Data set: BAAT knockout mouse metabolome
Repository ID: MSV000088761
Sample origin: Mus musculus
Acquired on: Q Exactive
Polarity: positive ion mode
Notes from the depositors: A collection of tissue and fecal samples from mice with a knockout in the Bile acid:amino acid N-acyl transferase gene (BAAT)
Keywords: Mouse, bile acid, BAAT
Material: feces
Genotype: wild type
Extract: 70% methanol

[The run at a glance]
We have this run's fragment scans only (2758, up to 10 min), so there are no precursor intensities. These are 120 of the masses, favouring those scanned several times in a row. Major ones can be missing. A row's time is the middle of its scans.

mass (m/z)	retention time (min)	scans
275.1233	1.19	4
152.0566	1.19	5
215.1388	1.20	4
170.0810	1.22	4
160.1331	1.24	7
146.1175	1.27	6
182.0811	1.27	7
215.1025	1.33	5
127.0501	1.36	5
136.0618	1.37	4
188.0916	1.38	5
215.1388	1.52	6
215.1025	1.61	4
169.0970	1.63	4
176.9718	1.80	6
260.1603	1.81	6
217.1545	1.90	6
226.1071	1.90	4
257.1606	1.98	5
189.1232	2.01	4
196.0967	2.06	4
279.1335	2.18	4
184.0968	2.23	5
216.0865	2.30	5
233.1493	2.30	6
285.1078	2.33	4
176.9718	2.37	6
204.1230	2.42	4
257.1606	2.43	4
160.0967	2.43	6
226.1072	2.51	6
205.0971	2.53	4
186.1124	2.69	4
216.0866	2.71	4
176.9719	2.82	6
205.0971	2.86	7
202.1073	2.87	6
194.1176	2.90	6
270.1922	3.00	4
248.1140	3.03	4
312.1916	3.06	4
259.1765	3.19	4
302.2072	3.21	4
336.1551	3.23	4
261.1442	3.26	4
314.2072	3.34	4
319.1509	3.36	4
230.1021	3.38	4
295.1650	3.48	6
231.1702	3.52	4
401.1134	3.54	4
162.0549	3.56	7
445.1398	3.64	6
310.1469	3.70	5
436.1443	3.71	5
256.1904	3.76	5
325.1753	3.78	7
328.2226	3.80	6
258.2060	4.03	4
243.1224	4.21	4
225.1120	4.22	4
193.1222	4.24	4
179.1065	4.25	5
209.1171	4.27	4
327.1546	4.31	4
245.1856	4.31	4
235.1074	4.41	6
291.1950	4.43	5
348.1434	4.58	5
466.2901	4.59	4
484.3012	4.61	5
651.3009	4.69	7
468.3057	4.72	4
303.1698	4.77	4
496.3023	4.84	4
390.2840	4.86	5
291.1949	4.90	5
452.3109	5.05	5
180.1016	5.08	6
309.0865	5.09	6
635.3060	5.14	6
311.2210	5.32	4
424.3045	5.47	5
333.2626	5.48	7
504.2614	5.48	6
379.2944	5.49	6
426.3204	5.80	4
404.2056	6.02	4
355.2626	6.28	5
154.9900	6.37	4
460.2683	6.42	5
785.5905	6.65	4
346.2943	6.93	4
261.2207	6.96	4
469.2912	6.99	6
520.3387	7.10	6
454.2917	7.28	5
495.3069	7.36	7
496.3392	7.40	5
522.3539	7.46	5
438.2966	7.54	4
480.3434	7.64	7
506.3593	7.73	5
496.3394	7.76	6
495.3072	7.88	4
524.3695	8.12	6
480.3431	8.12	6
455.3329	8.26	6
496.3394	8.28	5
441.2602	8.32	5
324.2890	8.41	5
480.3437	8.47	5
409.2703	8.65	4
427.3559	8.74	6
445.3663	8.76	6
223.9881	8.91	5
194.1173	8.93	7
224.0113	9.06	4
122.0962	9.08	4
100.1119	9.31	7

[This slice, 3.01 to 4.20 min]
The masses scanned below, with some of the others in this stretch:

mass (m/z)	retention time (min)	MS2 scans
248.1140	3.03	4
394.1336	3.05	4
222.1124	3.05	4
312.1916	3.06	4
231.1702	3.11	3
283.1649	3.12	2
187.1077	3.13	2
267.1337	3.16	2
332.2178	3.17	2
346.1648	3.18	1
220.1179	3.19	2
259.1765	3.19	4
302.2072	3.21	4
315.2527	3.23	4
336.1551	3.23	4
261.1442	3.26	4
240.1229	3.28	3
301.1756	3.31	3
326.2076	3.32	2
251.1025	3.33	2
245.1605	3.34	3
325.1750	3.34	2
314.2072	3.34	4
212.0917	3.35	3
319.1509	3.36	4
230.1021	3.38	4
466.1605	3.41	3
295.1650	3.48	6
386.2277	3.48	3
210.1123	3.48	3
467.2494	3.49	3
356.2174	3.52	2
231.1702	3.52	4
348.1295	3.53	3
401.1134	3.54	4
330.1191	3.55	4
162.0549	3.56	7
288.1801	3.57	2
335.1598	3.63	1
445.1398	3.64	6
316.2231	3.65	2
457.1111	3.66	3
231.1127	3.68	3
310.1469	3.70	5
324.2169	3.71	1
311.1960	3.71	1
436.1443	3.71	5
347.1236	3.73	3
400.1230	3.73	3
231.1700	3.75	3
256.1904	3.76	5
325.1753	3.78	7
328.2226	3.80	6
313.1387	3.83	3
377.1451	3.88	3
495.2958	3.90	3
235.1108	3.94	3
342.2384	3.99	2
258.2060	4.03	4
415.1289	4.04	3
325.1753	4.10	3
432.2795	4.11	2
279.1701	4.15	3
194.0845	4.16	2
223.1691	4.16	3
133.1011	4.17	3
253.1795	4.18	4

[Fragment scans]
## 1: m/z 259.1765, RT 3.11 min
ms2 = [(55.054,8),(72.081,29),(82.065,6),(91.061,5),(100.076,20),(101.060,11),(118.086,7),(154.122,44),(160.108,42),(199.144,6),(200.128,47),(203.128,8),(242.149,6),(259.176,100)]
Ion C11H23N4O3+, likely [M+H]+ of C11H22N4O3; structure open. Confidence 0.97. Likely class: Carboxylic acids and derivatives.
Structure candidates for C11H22N4O3 [M+H]+, most likely first: CC(C)C(NC(=O)CCCCNC(=N)N)C(=O)O (in silico), p=0.18; 5-[5-(diaminomethylideneamino)pentanoylamino]pentanoic acid, NC(N)=NCCCCC(=O)NCCCCC(=O)O, p=0.04; something else, p=0.78
Peak formulas, by exact mass: 259.176: precursor; 242.149: C11H20N3O3+; 200.128: C10H18NO3+; 199.144: C10H19N2O2+; 160.108: C6H14N3O2+; 154.122: C9H16NO+; 118.086: C5H12NO2+; 101.060: C5H9O2+; 100.076: C5H10NO+; 82.065: C5H8N+; 72.081: C4H10N+; 55.054: C4H7+

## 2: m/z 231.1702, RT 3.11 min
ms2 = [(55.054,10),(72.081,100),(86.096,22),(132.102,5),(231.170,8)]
Ion C11H23N2O3+, likely [M+H]+ of C11H22N2O3; structure open. Confidence 1.00. Likely class: Carboxylic acids and derivatives.
Structure candidates for C11H22N2O3 [M+H]+, most likely first: Valylleucine, CC(C)CC(NC(=O)C(N)C(C)C)C(=O)O, p=0.08; ValylIsoleucine, CCC(C)C(NC(=O)C(N)C(C)C)C(=O)O, p=0.05; something else, p=0.87
Peak formulas, by exact mass: 231.170: precursor; 132.102: C6H14NO2+; 86.096: C5H12N+; 72.081: C4H10N+; 55.054: C4H7+

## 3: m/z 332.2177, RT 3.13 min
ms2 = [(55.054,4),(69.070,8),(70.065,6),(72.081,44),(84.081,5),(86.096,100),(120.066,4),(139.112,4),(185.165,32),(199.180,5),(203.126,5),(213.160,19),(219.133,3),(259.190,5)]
Ion C15H30N3O5+, likely [M+H]+ of C15H29N3O5; structure open. Confidence 0.98.
Structure candidates for C15H29N3O5 [M+H]+, most likely first: Leu-Val-Thr, CC(C)CC(N)C(=O)NC(C(=O)NC(C(=O)O)C(C)O)C(C)C, p=0.12; Ile-Val-Thr, CCC(C)C(N)C(=O)NC(C(=O)NC(C(=O)O)C(C)O)C(C)C, p=0.08; something else, p=0.80
Peak formulas, by exact mass: 259.190: C14H27O4+; 213.160: C11H21N2O2+; 199.180: C11H23N2O+; 185.165: C10H21N2O+; 139.112: C9H15O+; 86.096: C5H12N+; 84.081: C5H10N+; 72.081: C4H10N+; 70.065: C4H8N+; 69.070: C5H9+

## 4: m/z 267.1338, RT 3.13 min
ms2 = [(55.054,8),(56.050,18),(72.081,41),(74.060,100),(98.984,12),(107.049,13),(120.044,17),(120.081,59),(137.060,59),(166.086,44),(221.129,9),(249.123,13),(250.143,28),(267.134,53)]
Tentative: H-Thr-Phe-OH (C13H18N2O4, [M+H]+), CC(O)C(N)C(=O)NC(Cc1ccccc1)C(=O)O, or a close isomer. Belongs to Organic acids and derivatives > Carboxylic acids and derivatives.
Peak formulas, by exact mass: 267.134: precursor; 249.123: C13H17N2O3+; 221.129: C12H17N2O2+; 166.086: C9H12NO2+; 137.060: C8H9O2+; 120.081: C8H10N+; 74.060: C3H8NO+; 72.081: C4H10N+; 56.050: C3H6N+

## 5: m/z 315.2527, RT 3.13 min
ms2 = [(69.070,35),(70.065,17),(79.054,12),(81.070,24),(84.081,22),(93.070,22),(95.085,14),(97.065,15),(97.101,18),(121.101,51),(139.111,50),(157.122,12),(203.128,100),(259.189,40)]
Neutral formula C18H34O4 ([M+H]+); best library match Dibutyl sebacate, SMILES CCCCOC(=O)CCCCCCCCC(=O)OCCCC.
Peak formulas, by exact mass: 259.189: C14H27O4+ (*OC(=O)CCCCCCCCC(=O)OCCCC); 203.128: C10H19O4+; 157.122: C9H17O2+ (*CCCCC(=O)OCCCC); 139.111: C9H15O+; 121.101: C9H13+; 97.101: C7H13+; 97.065: C6H9O+; 95.085: C7H11+; 93.070: C7H9+; 81.070: C6H9+; 79.054: C6H7+; 69.070: C5H9+

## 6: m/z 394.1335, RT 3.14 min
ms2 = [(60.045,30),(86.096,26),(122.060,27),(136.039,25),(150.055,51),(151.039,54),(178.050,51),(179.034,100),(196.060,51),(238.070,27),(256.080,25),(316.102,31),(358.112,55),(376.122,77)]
The ion is C15H24NO11+. Confidence 1.00.
Peak formulas, by exact mass: 376.122: C15H22NO10+; 358.112: C15H20NO9+; 316.102: C13H18NO8+; 256.080: C11H14NO6+; 196.060: C9H10NO4+; 179.034: C9H7O4+; 178.050: C9H8NO3+; 151.039: C8H7O3+; 150.055: C8H8NO2+; 136.039: C7H6NO2+; 122.060: C7H8NO+; 86.096: C5H12N+; 60.045: C2H6NO+

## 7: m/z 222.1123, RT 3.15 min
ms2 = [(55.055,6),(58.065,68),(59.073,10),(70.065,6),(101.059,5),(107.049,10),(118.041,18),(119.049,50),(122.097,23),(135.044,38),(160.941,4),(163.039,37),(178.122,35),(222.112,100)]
The ion is C12H16NO3+. Confidence 1.00.
Peak formulas, by exact mass: 222.112: precursor; 178.122: C11H16NO+; 163.039: C9H7O3+; 135.044: C8H7O2+; 122.097: C8H12N+; 119.049: C8H7O+; 118.041: C8H6O+•; 107.049: C7H7O+; 101.059: C5H9O2+; 70.065: C4H8N+; 58.065: C3H8N+; 55.055: C4H7+

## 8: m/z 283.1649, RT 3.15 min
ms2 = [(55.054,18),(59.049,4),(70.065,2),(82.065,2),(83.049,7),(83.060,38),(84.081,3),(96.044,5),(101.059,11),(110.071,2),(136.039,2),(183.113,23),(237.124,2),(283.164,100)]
Ion formula probably C14H23N2O4+. This ion alone may not settle the call. Confidence 0.79.
Peak formulas, by exact mass: 283.164: precursor; 237.124: C12H17N2O3+; 183.113: C9H15N2O2+; 136.039: C7H6NO2+; 101.059: C5H9O2+; 96.044: C5H6NO+; 84.081: C5H10N+; 83.060: C4H7N2+; 83.049: C5H7O+; 82.065: C5H8N+; 70.065: C4H8N+; 59.049: C3H7O+; 55.054: C4H7+

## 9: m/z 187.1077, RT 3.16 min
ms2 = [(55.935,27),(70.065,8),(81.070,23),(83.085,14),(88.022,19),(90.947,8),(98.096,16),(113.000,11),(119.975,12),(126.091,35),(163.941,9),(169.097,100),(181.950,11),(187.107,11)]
Ion C8H15N2O3+, likely [M+H]+ of C8H14N2O3; structure open. Confidence 0.91.
Structure candidates for C8H14N2O3 [M+H]+, most likely first: 4-(5-methyl-2-oxoimidazolidin-4-yl)butanoic acid, CC1NC(=O)NC1CCCC(=O)O, p=0.35; 5-(2-oxoimidazolidin-4-yl)pentanoic acid, O=C(O)CCCCC1CNC(=O)N1, p=0.04; something else, p=0.61
Peak formulas, by exact mass: 187.107: precursor; 169.097: C8H13N2O2+; 126.091: C7H12NO+; 98.096: C6H12N+; 83.085: C6H11+; 81.070: C6H9+; 70.065: C4H8N+

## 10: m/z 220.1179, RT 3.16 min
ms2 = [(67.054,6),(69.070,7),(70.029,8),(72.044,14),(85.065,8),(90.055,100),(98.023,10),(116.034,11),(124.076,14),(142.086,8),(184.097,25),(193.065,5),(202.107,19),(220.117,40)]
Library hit: pantothenic acid; C9H17NO5; [M+H]+; CC(C)(CO)C(O)C(=O)NCCC(=O)O. Class: Organic oxygen compounds > Organooxygen compounds.
Peak formulas, by exact mass: 220.117: precursor; 202.107: C9H16NO4+; 184.097: C9H14NO3+; 142.086: C7H12NO2+; 124.076: C7H10NO+; 116.034: C4H6NO3+ (*C(=O)NCCC(=O)O); 98.023: C4H4NO2+; 90.055: C3H8NO2+; 85.065: C5H9O+; 72.044: C3H6NO+; 70.029: C3H4NO+; 69.070: C5H9+; 67.054: C5H7+

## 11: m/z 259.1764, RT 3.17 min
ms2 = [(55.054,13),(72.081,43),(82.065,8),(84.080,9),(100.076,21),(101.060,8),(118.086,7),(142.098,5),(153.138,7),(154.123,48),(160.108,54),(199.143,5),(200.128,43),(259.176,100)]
Ion C11H23N4O3+, likely [M+H]+ of C11H22N4O3; structure open. Confidence 0.98. Likely class: Carboxylic acids and derivatives.
Structure candidates for C11H22N4O3 [M+H]+, most likely first: CC(C)C(NC(=O)CCCCNC(=N)N)C(=O)O (in silico), p=0.18; 5-[5-(diaminomethylideneamino)pentanoylamino]pentanoic acid, NC(N)=NCCCCC(=O)NCCCCC(=O)O, p=0.04; something else, p=0.78
Peak formulas, by exact mass: 259.176: precursor; 200.128: C10H18NO3+; 199.143: C10H19N2O2+; 160.108: C6H14N3O2+; 154.123: C9H16NO+; 153.138: C9H17N2+; 142.098: C6H12N3O+; 118.086: C5H12NO2+; 101.060: C5H9O2+; 100.076: C5H10NO+; 84.080: C5H10N+; 82.065: C5H8N+; 72.081: C4H10N+; 55.054: C4H7+

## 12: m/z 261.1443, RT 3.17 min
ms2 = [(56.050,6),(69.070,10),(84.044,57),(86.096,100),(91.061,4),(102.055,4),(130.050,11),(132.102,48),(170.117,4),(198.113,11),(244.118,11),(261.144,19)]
C11H20N2O5, seen as [M+H]+. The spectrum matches gamma-Glutamylleucine, CC(C)CC(NC(=O)CCC(N)C(=O)O)C(=O)O (MSI level 2). A positional isomer or stereoisomer could give the same spectrum. (Organic acids and derivatives / Carboxylic acids and derivatives).
Peak formulas, by exact mass: 261.144: precursor; 244.118: C11H18NO5+; 198.113: C10H16NO3+; 170.117: C9H16NO2+; 132.102: C6H14NO2+; 130.050: C5H8NO3+; 102.055: C4H8NO2+; 86.096: C5H12N+; 84.044: C4H6NO+; 56.050: C3H6N+

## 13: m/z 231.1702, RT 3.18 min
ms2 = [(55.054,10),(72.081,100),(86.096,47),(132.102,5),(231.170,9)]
[M+H]+, C11H22N2O3, CCC(C)C(NC(=O)C(N)C(C)C)C(=O)O, ValylIsoleucine [level 2] A positional isomer or stereoisomer could give the same spectrum. (Carboxylic acids and derivatives).
Peak formulas, by exact mass: 231.170: precursor; 132.102: C6H14NO2+; 86.096: C5H12N+; 72.081: C4H10N+; 55.054: C4H7+

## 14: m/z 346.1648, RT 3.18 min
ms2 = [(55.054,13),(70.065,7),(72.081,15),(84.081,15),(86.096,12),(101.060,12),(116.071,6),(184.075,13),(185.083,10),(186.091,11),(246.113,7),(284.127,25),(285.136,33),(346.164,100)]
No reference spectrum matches. Formula candidates: C19H24NO5+, score 0.73. Under C19H24NO5+: fragments: 284.127 C17H18NO3+, 246.113 C14H16NO3+, 186.091 C12H12NO+, 184.075 C12H10NO+, 116.071 C5H10NO2+, 101.060 C5H9O2+, 86.096 C5H12N+, 84.081 C5H10N+, 72.081 C4H10N+, 70.065 C4H8N+, 55.054 C4H7+.

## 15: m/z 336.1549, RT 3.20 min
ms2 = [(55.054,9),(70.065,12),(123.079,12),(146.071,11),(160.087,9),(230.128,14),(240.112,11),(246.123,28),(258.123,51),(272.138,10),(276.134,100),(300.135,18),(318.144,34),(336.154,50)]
Ion formula probably C16H22N3O5+. Confidence 0.69.
Peak formulas, by exact mass: 336.154: precursor; 318.144: C16H20N3O4+; 300.135: C16H18N3O3+; 276.134: C14H18N3O3+; 272.138: C15H18N3O2+; 258.123: C14H16N3O2+; 246.123: C13H16N3O2+; 240.112: C14H14N3O+; 230.128: C13H16N3O+; 160.087: C9H10N3+; 146.071: C8H8N3+; 123.079: C6H9N3+•; 70.065: C4H8N+; 55.054: C4H7+

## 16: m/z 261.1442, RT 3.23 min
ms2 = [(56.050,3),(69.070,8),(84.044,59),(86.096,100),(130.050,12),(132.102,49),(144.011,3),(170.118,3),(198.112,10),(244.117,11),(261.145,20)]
[M+H]+, C11H20N2O5, CC(C)CC(NC(=O)CCC(N)C(=O)O)C(=O)O, gamma-Glutamylleucine [level 2] No standard was run, so an isomer is possible.
Peak formulas, by exact mass: 261.145: precursor; 244.117: C11H18NO5+; 198.112: C10H16NO3+; 170.118: C9H16NO2+; 132.102: C6H14NO2+; 130.050: C5H8NO3+; 86.096: C5H12N+; 84.044: C4H6NO+; 56.050: C3H6N+

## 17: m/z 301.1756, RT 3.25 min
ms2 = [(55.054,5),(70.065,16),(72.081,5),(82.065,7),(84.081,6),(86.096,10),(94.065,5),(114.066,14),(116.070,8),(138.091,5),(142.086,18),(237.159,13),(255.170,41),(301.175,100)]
Ion formula probably C14H25N2O5+. This ion alone may not settle the call. Confidence 0.76.
Peak formulas, by exact mass: 301.175: precursor; 255.170: C13H23N2O3+; 237.159: C13H21N2O2+; 142.086: C7H12NO2+; 138.091: C8H12NO+; 116.070: C5H10NO2+; 94.065: C6H8N+; 86.096: C5H12N+; 84.081: C5H10N+; 82.065: C5H8N+; 72.081: C4H10N+; 70.065: C4H8N+; 55.054: C4H7+

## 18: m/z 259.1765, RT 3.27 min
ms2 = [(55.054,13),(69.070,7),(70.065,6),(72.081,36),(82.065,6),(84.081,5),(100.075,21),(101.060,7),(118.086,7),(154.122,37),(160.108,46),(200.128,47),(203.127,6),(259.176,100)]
Ion C11H23N4O3+, likely [M+H]+ of C11H22N4O3; structure open. Confidence 0.97. Likely class: Carboxylic acids and derivatives.
Structure candidates for C11H22N4O3 [M+H]+, most likely first: CC(C)C(NC(=O)CCCCNC(=N)N)C(=O)O (in silico), p=0.18; 5-[5-(diaminomethylideneamino)pentanoylamino]pentanoic acid, NC(N)=NCCCCC(=O)NCCCCC(=O)O, p=0.04; something else, p=0.78
Peak formulas, by exact mass: 259.176: precursor; 200.128: C10H18NO3+; 160.108: C6H14N3O2+; 154.122: C9H16NO+; 118.086: C5H12NO2+; 101.060: C5H9O2+; 100.075: C5H10NO+; 84.081: C5H10N+; 82.065: C5H8N+; 72.081: C4H10N+; 70.065: C4H8N+; 69.070: C5H9+; 55.054: C4H7+

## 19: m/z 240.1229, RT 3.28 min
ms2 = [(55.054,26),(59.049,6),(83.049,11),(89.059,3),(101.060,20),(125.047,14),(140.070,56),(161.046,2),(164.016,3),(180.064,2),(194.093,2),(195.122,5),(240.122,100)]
The ion is C12H18NO4+. Confidence 0.99.
Structure candidates for C12H17NO4 [M+H]+, most likely first: CCc1c(O)c(=O)ccn1CCCCC(=O)O (in silico), p=0.17; something else, p=0.83
Peak formulas, by exact mass: 240.122: precursor; 140.070: C7H10NO2+; 125.047: C6H7NO2+•; 101.060: C5H9O2+; 89.059: C4H9O2+; 83.049: C5H7O+; 59.049: C3H7O+; 55.054: C4H7+

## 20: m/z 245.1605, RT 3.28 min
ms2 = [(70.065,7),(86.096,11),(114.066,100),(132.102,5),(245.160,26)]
Ion C10H21N4O3+, likely [M+H]+ of C10H20N4O3; structure open. Confidence 0.98.
Structure candidates for C10H20N4O3 [M+H]+, most likely first: CCC(C)C(NC(=O)CN(C)C(=N)N)C(=O)O, p=0.11; CC(C)CC(NC(=O)CN(C)C(=N)N)C(=O)O, p=0.10; something else, p=0.79
Peak formulas, by exact mass: 245.160: precursor; 132.102: C6H14NO2+; 114.066: C4H8N3O+; 86.096: C5H12N+; 70.065: C4H8N+

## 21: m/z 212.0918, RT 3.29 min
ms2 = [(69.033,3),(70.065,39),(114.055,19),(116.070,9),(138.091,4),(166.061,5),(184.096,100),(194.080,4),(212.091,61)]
The ion is C10H14NO4+. Confidence 0.99. Likely class: Carboxylic acids and derivatives.
Peak formulas, by exact mass: 212.091: precursor; 184.096: C9H14NO3+; 116.070: C5H10NO2+; 114.055: C5H8NO2+; 70.065: C4H8N+

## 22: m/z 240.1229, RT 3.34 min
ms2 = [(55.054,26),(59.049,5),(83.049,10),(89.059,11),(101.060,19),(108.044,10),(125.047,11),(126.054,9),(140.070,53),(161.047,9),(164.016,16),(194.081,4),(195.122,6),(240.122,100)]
Ion formula probably C12H18NO4+. Confidence 0.72.
Structure candidates for C12H17NO4 [M+H]+, most likely first: 4-(3-hydroxy-4-methoxyanilino)pentanoic acid, COc1ccc(NC(C)CCC(=O)O)cc1O, p=0.10; something else, p=0.90
Peak formulas, by exact mass: 240.122: precursor; 194.081: C10H12NO3+; 161.047: C9H7NO2+•; 140.070: C7H10NO2+; 126.054: C6H8NO2+; 125.047: C6H7NO2+•; 108.044: C6H6NO+; 101.060: C5H9O2+; 89.059: C4H9O2+; 83.049: C5H7O+; 59.049: C3H7O+; 55.054: C4H7+

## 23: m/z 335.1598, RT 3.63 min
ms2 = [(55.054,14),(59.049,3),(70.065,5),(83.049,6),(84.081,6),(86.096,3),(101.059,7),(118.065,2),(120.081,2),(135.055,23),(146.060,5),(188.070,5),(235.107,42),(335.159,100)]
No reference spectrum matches. Formula candidates: C17H23N2O5+, score 0.66. Under C17H23N2O5+: assigned product ions: 235.107 C12H15N2O3+, 188.070 C11H10NO2+, 146.060 C9H8NO+, 135.055 C7H7N2O+, 120.081 C8H10N+, 118.065 C8H8N+, 101.059 C5H9O2+, 86.096 C5H12N+, 84.081 C5H10N+, 83.049 C5H7O+, 70.065 C4H8N+, 59.049 C3H7O+, 55.054 C4H7+.

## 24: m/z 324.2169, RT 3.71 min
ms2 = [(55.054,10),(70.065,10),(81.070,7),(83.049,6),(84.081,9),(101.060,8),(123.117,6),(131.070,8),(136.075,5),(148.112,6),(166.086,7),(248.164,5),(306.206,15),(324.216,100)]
Ion formula probably C18H30NO4+. This scan alone may not settle the call. Confidence 0.85.
Peak formulas, by exact mass: 324.216: precursor; 306.206: C18H28NO3+; 248.164: C15H22NO2+; 166.086: C9H12NO2+; 148.112: C10H14N+; 136.075: C8H10NO+; 131.070: C6H11O3+; 123.117: C9H15+; 101.060: C5H9O2+; 84.081: C5H10N+; 83.049: C5H7O+; 81.070: C6H9+; 70.065: C4H8N+; 55.054: C4H7+

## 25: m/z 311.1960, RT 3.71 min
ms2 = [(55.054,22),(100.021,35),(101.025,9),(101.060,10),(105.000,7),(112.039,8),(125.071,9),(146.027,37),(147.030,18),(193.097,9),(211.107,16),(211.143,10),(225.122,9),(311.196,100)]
The ion is C16H27N2O4+. This ion alone may not settle the call. Confidence 0.96.
Peak formulas, by exact mass: 311.196: precursor; 225.122: C11H17N2O3+; 211.107: C10H15N2O3+; 193.097: C10H13N2O2+; 125.071: C6H9N2O+; 112.039: C5H6NO2+; 101.060: C5H9O2+; 55.054: C4H7+

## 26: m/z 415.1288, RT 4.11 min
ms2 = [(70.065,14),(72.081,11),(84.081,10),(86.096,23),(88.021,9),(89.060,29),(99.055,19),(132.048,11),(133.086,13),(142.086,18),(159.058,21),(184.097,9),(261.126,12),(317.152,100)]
[M+H]+ of C14H27N2O8PS, probably CCC(=O)SCCNC(=O)CCNC(=O)C(O)C(C)(C)COP(=O)(O)O. Confidence 0.75.
Structure candidates for C14H27N2O8PS [M+H]+, most likely first: CCC(=O)SCCNC(=O)CCNC(=O)C(O)C(C)(C)COP(=O)(O)O, p=0.75; something else, p=0.25
Peak formulas, by exact mass: 317.152: C14H25N2O4S+ (*CC(C)(C)C(O)C(=O)NCCC(=O)NCCSC(=O)CC); 261.126: C11H21N2O3S+; 184.097: C9H14NO3+; 159.058: C6H11N2OS+; 142.086: C7H12NO2+; 133.086: C6H13O3+; 132.048: C5H10NOS+ (*NCCSC(=O)CC); 99.055: C4H7N2O+; 89.060: C4H9O2+; 88.021: C3H6NS+; 86.096: C5H12N+; 84.081: C5H10N+; 72.081: C4H10N+; 70.065: C4H8N+

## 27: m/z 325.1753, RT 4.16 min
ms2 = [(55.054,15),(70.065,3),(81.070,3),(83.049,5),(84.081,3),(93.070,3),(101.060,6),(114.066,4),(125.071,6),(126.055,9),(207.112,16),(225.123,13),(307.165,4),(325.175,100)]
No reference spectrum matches. Formula candidates: C16H25N2O5+, score 0.94. Top candidate: [M+H]+ of C16H24N2O5. Under C16H25N2O5+: fragment formulas: 307.165 C16H23N2O4+, 225.123 C11H17N2O3+, 207.112 C11H15N2O2+, 126.055 C6H8NO2+, 125.071 C6H9N2O+, 101.060 C5H9O2+, 93.070 C7H9+, 84.081 C5H10N+, 83.049 C5H7O+, 81.070 C6H9+, 70.065 C4H8N+, 55.054 C4H7+. Neutral losses: H2O to 307.165.

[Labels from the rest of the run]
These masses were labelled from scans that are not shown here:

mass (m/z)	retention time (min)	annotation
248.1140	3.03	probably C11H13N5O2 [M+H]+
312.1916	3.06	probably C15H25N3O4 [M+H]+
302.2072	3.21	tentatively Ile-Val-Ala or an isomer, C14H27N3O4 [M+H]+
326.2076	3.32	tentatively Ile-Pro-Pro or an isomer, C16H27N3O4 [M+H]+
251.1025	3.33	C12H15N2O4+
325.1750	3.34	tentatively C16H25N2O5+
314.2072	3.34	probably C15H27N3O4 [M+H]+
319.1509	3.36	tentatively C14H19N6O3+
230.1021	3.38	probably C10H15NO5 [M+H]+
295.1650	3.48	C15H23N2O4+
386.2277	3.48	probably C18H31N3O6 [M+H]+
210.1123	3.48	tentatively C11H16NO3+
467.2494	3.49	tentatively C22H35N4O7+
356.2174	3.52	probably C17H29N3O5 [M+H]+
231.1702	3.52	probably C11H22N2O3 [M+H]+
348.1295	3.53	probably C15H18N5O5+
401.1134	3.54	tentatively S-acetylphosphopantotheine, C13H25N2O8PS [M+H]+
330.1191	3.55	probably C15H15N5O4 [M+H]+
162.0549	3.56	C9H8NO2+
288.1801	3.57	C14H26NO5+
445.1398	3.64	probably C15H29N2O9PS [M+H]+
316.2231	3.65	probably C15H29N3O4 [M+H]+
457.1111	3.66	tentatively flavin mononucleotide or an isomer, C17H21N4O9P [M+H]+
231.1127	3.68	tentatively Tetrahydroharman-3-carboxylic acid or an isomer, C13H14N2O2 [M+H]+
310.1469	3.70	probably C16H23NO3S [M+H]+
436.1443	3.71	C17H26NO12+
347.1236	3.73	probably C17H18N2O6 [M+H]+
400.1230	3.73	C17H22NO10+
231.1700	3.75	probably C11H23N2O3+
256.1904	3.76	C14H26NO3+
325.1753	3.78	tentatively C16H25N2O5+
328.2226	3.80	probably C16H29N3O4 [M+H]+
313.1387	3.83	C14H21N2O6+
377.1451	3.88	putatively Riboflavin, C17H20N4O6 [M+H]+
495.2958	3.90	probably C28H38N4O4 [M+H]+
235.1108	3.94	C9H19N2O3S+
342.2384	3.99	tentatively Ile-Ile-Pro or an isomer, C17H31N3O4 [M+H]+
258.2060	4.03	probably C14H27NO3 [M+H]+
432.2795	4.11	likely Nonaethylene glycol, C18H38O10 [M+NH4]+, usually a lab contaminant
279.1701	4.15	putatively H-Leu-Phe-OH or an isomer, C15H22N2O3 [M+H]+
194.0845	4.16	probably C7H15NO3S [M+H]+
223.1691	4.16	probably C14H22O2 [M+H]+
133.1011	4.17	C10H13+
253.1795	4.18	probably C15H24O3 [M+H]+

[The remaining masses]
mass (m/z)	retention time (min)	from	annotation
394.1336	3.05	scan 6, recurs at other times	C15H24NO11+ (perhaps background, or a peak's tail)
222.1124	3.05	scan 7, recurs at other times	C12H16NO3+ (perhaps background, or a peak's tail)
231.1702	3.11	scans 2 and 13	putatively ValylIsoleucine or an isomer, C11H22N2O3 [M+H]+
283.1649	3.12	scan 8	tentatively C14H23N2O4+
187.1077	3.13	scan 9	probably C8H14N2O3 [M+H]+
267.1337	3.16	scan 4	tentatively H-Thr-Phe-OH or an isomer, C13H18N2O4 [M+H]+
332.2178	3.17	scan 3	probably C15H29N3O5 [M+H]+
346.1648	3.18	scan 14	unlabelled
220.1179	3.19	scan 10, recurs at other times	putatively pantothenic acid, C9H17NO5 [M+H]+ (perhaps background, or a peak's tail)
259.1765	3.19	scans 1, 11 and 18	probably C11H22N4O3 [M+H]+
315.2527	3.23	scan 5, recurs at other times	putatively Dibutyl sebacate, C18H34O4 [M+H]+, usually a lab contaminant (perhaps background, or a peak's tail)
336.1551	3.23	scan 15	tentatively C16H22N3O5+
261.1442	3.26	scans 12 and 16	putatively gamma-Glutamylleucine or an isomer, C11H20N2O5 [M+H]+
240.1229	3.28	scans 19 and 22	C12H18NO4+
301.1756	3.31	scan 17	tentatively C14H25N2O5+
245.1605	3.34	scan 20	probably C10H20N4O3 [M+H]+
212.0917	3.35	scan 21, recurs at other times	C10H14NO4+ (perhaps background, or a peak's tail)
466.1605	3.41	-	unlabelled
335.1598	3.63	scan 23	unlabelled
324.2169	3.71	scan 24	tentatively C18H30NO4+
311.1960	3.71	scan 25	probably C16H27N2O4+
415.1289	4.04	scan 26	likely CCC(=O)SCCNC(=O)CCNC(=O)C(O)C(C)(C)COP(=O)(O)O, C14H27N2O8PS [M+H]+
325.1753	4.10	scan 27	unlabelled